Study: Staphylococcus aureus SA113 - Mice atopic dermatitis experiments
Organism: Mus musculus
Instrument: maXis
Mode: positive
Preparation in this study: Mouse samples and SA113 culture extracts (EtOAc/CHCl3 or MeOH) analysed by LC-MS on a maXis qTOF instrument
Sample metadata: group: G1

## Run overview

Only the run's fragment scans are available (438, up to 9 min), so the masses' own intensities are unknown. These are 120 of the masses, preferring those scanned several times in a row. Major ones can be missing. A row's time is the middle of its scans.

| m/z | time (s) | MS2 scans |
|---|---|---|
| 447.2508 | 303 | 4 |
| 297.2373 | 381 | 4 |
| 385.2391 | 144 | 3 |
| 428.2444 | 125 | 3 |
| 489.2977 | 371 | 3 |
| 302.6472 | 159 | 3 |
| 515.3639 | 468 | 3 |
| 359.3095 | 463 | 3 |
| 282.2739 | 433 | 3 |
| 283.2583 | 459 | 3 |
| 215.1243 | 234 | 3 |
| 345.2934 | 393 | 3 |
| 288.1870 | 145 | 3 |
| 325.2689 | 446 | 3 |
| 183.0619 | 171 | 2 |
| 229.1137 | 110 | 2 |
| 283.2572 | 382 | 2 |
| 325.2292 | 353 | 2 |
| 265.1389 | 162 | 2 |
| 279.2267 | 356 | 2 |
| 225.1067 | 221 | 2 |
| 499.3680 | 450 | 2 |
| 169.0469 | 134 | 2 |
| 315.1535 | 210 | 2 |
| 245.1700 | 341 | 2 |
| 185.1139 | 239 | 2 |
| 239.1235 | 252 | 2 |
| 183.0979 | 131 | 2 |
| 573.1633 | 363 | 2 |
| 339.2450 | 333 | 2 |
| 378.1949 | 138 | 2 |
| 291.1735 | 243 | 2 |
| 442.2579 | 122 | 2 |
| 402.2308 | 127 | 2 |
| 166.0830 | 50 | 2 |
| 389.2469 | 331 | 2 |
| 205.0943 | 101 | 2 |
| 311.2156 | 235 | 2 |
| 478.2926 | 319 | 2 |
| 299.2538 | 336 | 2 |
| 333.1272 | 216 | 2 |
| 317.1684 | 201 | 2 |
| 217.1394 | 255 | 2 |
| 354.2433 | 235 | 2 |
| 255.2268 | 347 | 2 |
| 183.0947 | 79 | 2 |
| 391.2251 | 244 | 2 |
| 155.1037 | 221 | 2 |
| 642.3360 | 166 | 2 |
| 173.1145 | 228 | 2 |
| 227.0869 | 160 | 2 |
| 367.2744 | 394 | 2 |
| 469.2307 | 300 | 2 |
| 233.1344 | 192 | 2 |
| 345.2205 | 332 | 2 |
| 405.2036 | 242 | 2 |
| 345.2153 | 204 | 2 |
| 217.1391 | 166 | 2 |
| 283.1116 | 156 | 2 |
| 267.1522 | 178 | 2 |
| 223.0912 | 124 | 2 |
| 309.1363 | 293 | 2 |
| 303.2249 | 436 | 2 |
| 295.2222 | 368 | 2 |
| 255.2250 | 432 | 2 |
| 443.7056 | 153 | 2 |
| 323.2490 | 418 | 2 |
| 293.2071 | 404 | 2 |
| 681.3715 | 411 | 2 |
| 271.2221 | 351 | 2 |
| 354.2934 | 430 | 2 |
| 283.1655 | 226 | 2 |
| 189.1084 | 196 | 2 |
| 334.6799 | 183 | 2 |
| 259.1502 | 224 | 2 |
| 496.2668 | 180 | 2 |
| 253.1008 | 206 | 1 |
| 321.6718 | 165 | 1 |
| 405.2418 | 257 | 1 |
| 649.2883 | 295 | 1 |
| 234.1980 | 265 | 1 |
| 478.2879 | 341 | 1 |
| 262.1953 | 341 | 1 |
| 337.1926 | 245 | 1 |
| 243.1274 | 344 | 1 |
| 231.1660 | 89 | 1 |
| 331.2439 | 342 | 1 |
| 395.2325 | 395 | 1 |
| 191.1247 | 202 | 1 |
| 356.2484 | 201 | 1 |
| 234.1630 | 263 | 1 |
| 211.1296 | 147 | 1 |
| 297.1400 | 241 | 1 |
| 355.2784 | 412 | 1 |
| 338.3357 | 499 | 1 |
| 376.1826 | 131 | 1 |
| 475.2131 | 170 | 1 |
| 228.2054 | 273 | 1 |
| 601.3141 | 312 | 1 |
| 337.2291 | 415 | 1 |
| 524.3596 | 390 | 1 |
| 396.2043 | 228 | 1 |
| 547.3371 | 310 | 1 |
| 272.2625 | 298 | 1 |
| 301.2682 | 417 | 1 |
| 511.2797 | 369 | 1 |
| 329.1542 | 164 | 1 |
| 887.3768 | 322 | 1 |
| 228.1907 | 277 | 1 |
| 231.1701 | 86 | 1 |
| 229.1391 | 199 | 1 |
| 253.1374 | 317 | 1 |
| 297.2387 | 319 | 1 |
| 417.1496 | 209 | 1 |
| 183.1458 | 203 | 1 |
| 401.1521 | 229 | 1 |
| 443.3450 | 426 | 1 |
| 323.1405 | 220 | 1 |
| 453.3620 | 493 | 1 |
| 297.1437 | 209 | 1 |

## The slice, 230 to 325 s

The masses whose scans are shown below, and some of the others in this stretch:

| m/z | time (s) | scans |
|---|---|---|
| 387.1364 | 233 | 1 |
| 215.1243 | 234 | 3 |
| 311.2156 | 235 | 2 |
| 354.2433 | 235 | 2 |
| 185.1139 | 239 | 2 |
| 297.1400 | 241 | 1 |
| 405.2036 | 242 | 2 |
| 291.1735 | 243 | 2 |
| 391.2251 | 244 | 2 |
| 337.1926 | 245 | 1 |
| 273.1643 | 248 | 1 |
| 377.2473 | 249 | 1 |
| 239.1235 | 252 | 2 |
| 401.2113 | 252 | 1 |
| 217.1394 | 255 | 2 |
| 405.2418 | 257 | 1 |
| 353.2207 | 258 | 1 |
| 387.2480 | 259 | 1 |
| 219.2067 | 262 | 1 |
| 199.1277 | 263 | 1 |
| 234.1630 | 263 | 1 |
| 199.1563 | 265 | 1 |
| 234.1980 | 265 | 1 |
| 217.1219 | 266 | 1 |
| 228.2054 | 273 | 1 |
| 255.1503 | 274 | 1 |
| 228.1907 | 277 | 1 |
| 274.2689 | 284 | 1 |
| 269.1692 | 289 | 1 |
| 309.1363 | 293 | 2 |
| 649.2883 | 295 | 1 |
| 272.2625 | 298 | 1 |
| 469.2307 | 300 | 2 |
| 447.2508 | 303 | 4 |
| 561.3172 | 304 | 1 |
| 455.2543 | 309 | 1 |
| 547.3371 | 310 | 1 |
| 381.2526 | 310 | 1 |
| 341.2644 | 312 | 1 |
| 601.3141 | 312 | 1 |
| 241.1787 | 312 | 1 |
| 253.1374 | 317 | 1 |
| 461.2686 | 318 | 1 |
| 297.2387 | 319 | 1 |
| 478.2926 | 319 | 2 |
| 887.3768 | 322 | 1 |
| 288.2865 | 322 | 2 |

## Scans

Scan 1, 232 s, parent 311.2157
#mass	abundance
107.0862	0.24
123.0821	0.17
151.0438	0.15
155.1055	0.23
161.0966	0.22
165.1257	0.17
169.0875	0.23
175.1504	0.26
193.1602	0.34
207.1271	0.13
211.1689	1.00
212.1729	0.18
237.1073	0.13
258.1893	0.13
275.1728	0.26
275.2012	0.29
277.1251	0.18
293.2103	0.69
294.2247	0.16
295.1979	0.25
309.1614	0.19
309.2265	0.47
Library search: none. No formula scored well. By mass alone: 123.0821 C8H11O+, 107.0862 C8H11+.

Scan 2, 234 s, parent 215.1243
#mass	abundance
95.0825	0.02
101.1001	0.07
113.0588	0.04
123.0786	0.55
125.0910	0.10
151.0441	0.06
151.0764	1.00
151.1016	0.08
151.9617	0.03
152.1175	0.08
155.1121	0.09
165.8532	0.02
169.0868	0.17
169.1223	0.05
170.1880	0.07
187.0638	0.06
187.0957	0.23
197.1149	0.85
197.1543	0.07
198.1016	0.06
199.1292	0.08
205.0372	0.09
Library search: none. No formula scored well. Neutral losses: H2O to 197.1149, C2H4 to 187.0957.

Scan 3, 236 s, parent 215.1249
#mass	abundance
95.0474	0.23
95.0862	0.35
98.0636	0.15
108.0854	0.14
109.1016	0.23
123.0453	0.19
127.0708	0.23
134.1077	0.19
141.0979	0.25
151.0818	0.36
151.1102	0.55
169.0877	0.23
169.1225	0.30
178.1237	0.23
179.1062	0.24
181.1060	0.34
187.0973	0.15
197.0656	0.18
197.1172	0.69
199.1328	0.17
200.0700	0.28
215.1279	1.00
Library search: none. No formula scored well. Neutral losses: H2O to 197.1172, 2 H2O to 179.1062, CH2O2 to 169.1225, CH2O2 + H2O to 151.1102.

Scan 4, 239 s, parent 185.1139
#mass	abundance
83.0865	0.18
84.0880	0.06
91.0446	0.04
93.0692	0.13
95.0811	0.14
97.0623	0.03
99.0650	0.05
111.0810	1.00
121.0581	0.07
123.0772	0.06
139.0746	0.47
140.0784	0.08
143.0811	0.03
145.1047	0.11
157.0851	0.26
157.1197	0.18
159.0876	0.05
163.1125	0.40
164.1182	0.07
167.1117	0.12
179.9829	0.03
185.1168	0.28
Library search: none. No formula scored well. Neutral losses: CO to 157.1197, C2H4 to 157.0851, C2H6O to 139.0746.

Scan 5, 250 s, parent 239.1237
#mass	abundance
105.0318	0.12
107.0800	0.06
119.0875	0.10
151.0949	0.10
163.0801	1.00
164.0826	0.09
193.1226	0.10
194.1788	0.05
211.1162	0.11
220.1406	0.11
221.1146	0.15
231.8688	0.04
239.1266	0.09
Tentative composition C11H20NaO4+. Another ion of the same compound would help confirm this. Some main peaks are unassigned, so the spectrum may be mixed.

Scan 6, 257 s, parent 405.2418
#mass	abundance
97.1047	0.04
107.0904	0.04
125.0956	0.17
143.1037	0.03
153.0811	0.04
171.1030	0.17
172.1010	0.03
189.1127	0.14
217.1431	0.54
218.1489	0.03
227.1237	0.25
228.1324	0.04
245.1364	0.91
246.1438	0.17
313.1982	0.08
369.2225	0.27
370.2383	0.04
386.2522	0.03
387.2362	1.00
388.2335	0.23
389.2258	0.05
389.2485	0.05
Tentative composition C20H37O8+.
Peak assignments: m/z 387.2362 C20H35O7+ (H2O lost); m/z 245.1364 C12H21O5+ (C8H16O3 lost); m/z 217.1431 C11H21O4+ (C9H16O4 lost); m/z 189.1127 C9H17O4+; m/z 171.1030 C9H15O3+; m/z 125.0956 C8H13O+

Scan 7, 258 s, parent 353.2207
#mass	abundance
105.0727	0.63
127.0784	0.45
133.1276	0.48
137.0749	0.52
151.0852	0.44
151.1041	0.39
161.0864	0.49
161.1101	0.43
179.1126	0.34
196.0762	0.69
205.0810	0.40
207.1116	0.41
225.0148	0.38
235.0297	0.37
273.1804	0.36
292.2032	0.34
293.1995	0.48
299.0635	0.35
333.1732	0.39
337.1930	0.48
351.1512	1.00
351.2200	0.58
Tentative composition C22H29N2O2+.

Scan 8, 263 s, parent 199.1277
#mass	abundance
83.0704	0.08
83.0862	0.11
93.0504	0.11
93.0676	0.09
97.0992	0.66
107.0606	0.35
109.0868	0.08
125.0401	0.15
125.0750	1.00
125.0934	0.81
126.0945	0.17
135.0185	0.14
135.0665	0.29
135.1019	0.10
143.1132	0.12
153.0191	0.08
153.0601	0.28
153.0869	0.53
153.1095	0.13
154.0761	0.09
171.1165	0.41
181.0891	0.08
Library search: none. No formula scored well. Neutral losses: C2H6O to 153.0869. By mass alone: 83.0862 C6H11+.

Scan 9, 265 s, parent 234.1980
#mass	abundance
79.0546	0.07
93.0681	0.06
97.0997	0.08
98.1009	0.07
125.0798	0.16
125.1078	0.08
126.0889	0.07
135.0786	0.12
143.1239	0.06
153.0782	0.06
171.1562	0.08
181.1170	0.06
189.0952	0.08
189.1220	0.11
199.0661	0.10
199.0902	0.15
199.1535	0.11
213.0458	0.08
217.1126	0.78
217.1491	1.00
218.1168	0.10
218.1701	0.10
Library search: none. No formula scored well. By mass alone: 125.1078 C7H13N2+, 79.0546 C6H7+.

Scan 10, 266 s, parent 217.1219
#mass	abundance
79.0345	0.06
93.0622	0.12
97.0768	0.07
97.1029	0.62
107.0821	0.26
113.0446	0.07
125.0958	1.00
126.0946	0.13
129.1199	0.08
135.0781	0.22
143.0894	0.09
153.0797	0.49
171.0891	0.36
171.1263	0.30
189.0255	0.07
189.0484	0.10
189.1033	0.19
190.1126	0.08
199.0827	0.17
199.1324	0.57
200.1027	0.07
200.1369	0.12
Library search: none. No formula scored well. By mass alone: 97.1029 C7H13+, 97.0768 C5H9N2+.

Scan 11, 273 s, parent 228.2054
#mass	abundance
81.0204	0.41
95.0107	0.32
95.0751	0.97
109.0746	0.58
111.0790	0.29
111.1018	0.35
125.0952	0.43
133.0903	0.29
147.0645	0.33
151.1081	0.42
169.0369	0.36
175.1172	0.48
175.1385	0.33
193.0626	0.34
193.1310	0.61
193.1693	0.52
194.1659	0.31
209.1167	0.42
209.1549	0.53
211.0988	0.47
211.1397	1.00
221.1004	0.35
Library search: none. No formula scored well. Neutral losses: H2O + NH3 to 193.1693.

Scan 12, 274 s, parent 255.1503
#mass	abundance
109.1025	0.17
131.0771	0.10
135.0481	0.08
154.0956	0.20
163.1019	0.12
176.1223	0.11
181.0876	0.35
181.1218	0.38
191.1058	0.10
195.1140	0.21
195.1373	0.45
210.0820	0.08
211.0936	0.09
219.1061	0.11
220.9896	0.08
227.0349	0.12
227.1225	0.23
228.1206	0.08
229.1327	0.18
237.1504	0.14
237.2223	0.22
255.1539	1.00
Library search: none. No formula scored well. Neutral losses: C2H4 to 227.1225. By mass alone: 109.1025 C8H13+.

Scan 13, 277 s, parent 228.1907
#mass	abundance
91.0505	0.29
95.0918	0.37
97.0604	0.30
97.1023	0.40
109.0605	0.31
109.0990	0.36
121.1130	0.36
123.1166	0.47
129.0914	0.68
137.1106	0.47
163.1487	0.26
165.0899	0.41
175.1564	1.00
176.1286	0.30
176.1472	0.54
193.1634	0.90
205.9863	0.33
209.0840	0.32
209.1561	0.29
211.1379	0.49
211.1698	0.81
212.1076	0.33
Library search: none. No formula scored well.

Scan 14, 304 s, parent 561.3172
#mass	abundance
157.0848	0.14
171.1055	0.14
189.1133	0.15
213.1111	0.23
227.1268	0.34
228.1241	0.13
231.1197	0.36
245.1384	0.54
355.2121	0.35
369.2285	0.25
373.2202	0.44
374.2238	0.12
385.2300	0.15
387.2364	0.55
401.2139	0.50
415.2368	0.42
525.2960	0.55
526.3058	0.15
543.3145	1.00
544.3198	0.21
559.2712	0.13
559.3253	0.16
Tentative composition C28H49O11+.
Peak assignments: m/z 543.3145 C28H47O10+ (H2O lost); m/z 415.2368 C21H35O8+ (C7H14O3 lost); m/z 401.2139 C20H33O8+ (C8H16O3 lost); m/z 387.2364 C20H35O7+ (C8H14O4 lost); m/z 373.2202 C19H33O7+ (C9H16O4 lost); m/z 369.2285 C20H33O6+ (C8H16O5 lost); m/z 355.2121 C19H31O6+; m/z 245.1384 C12H21O5+; m/z 231.1197 C18H15+; m/z 227.1268 C12H19O4+; m/z 213.1111 C11H17O4+; m/z 189.1133 C9H17O4+; m/z 157.0848 C8H13O3+

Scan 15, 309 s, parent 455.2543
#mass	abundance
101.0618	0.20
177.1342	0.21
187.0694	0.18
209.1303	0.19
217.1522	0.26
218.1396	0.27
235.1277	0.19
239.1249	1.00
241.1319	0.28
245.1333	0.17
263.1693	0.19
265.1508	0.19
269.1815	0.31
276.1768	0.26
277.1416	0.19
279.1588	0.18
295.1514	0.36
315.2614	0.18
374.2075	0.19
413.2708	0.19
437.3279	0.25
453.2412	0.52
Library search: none. No formula scored well.

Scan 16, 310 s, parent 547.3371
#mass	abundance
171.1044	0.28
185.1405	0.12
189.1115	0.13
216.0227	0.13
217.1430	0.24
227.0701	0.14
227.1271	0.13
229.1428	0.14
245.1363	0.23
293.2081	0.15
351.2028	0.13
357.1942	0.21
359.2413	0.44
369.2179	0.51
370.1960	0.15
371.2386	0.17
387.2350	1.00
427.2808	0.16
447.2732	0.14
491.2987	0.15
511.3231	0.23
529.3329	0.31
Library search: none. Candidate ion formulas, none certain: C27H51N2O7S+, score 0.21. Neutral losses: H2O to 529.3329, 2 H2O to 511.3231.

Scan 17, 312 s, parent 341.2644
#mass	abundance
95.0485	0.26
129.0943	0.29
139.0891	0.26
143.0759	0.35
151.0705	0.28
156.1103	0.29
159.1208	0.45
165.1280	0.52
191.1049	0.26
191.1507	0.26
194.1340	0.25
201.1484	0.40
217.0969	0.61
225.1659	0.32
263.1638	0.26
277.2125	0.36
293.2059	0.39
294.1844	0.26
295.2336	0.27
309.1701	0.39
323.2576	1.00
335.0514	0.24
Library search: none. No formula scored well. Neutral losses: H2O to 323.2576.

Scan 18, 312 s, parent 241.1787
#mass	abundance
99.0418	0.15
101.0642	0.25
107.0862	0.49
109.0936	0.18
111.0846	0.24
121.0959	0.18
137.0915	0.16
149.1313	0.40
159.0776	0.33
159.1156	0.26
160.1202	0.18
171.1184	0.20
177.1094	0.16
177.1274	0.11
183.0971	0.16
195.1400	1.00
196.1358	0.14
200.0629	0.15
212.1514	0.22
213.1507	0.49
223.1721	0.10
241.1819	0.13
Tentative composition C14H25O3+.
Peak assignments: m/z 241.1819 precursor; m/z 223.1721 C14H23O2+ (H2O lost); m/z 213.1507 C12H21O3+ (C2H4 lost); m/z 195.1400 C12H19O2+ (C2H6O lost); m/z 177.1274 C12H17O+; m/z 171.1184 C13H15+; m/z 159.1156 C12H15+; m/z 149.1313 C11H17+ (C3H8O3 lost); m/z 107.0862 C8H11+ (C6H14O3 lost)
Candidates for C14H24O3 [M+H]+, with the chance of each: ethyl 2-hexyl-3-oxocyclopentane-1-carboxylate, CCCCCCC1C(=O)CCC1C(=O)OCC, p=4%; ethyl 7-(2-oxocyclopentyl)heptanoate, CCOC(=O)CCCCCCC1CCCC1=O, p=3%; ethyl 6-(2-oxocyclohexyl)hexanoate, CCOC(=O)CCCCCC1CCCCC1=O, p=3%; none of these, p=90%

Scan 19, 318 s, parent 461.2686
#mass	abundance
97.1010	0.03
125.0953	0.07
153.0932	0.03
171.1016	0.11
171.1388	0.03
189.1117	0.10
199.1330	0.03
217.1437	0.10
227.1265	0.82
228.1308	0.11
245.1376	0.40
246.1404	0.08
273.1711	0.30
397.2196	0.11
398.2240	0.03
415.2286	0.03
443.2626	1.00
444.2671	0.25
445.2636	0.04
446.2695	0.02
Likely formula C23H40O9 ([M+H]+, ion C23H41O9+).
Peak assignments: m/z 443.2626 C23H39O8+ (H2O lost); m/z 397.2196 C21H33O7+; m/z 273.1711 C14H25O5+ (C9H16O4 lost); m/z 245.1376 C12H21O5+; m/z 227.1265 C12H19O4+; m/z 217.1437 C11H21O4+; m/z 189.1117 C9H17O4+; m/z 171.1016 C9H15O3+; m/z 125.0953 C8H13O+

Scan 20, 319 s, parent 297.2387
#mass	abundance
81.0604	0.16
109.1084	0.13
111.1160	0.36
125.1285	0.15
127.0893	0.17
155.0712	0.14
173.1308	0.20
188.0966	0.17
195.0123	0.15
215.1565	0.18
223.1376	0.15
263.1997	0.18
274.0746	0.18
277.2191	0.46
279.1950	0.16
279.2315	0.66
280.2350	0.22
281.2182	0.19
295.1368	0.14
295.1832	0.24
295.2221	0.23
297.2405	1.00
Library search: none. Candidate ion formulas, none certain: C18H33O3+, score 0.76. Assuming C18H33O3+: assigned ions: 279.2315 C18H31O2+, 263.1997 C17H27O2+, 155.0712 C8H11O3+, 111.1160 C8H15+. Neutral losses: H2O to 279.2315.

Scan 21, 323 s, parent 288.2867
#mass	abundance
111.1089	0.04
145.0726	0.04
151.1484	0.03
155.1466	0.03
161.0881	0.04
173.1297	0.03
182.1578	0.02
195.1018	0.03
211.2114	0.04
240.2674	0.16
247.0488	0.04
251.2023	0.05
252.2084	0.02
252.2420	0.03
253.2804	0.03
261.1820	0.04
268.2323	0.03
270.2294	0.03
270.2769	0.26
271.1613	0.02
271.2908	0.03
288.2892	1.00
Tentative composition C17H38NO2+.

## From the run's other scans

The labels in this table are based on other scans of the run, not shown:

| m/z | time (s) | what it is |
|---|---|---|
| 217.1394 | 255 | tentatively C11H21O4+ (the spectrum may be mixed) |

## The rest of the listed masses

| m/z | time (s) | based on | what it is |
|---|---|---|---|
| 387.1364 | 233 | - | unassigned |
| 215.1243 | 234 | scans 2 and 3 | unassigned |
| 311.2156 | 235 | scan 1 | unassigned |
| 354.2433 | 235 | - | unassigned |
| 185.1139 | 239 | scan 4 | unassigned |
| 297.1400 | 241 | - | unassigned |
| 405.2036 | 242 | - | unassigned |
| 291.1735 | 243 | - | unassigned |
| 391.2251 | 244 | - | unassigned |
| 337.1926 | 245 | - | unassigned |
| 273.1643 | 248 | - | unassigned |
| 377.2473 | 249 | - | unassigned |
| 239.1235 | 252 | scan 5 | tentatively C11H20NaO4+ (the spectrum may be mixed) |
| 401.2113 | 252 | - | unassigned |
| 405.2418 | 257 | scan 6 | tentatively C20H37O8+ |
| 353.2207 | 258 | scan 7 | tentatively C22H29N2O2+ |
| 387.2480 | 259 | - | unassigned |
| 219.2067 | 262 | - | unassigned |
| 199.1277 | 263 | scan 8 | unassigned |
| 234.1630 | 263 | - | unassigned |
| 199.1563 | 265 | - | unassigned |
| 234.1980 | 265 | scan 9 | unassigned |
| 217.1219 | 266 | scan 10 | unassigned |
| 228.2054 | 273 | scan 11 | unassigned |
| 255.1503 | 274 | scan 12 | unassigned |
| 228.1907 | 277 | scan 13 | unassigned |
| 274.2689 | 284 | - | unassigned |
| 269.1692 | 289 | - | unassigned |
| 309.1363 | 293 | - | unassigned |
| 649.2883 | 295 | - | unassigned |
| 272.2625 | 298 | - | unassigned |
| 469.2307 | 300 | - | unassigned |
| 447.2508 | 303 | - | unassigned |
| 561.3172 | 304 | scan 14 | tentatively C28H49O11+ |
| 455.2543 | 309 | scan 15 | unassigned |
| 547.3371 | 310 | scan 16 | unassigned |
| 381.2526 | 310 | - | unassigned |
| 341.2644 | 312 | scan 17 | unassigned |
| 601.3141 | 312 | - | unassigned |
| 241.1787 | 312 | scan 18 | tentatively C14H25O3+ |
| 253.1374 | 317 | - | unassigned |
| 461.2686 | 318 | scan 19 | probably C23H40O9 [M+H]+ |
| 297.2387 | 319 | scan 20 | unassigned |
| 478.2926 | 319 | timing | probably [M+NH4]+ of the molecule that gives 461.2686 (C23H40O9) |
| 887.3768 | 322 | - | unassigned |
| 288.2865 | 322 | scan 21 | tentatively C17H38NO2+ |

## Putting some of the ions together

- At 318 s, 2 masses probably come from one molecule, C23H40O9: 461.2686 [M+H]+ and 478.2926 [M+NH4]+.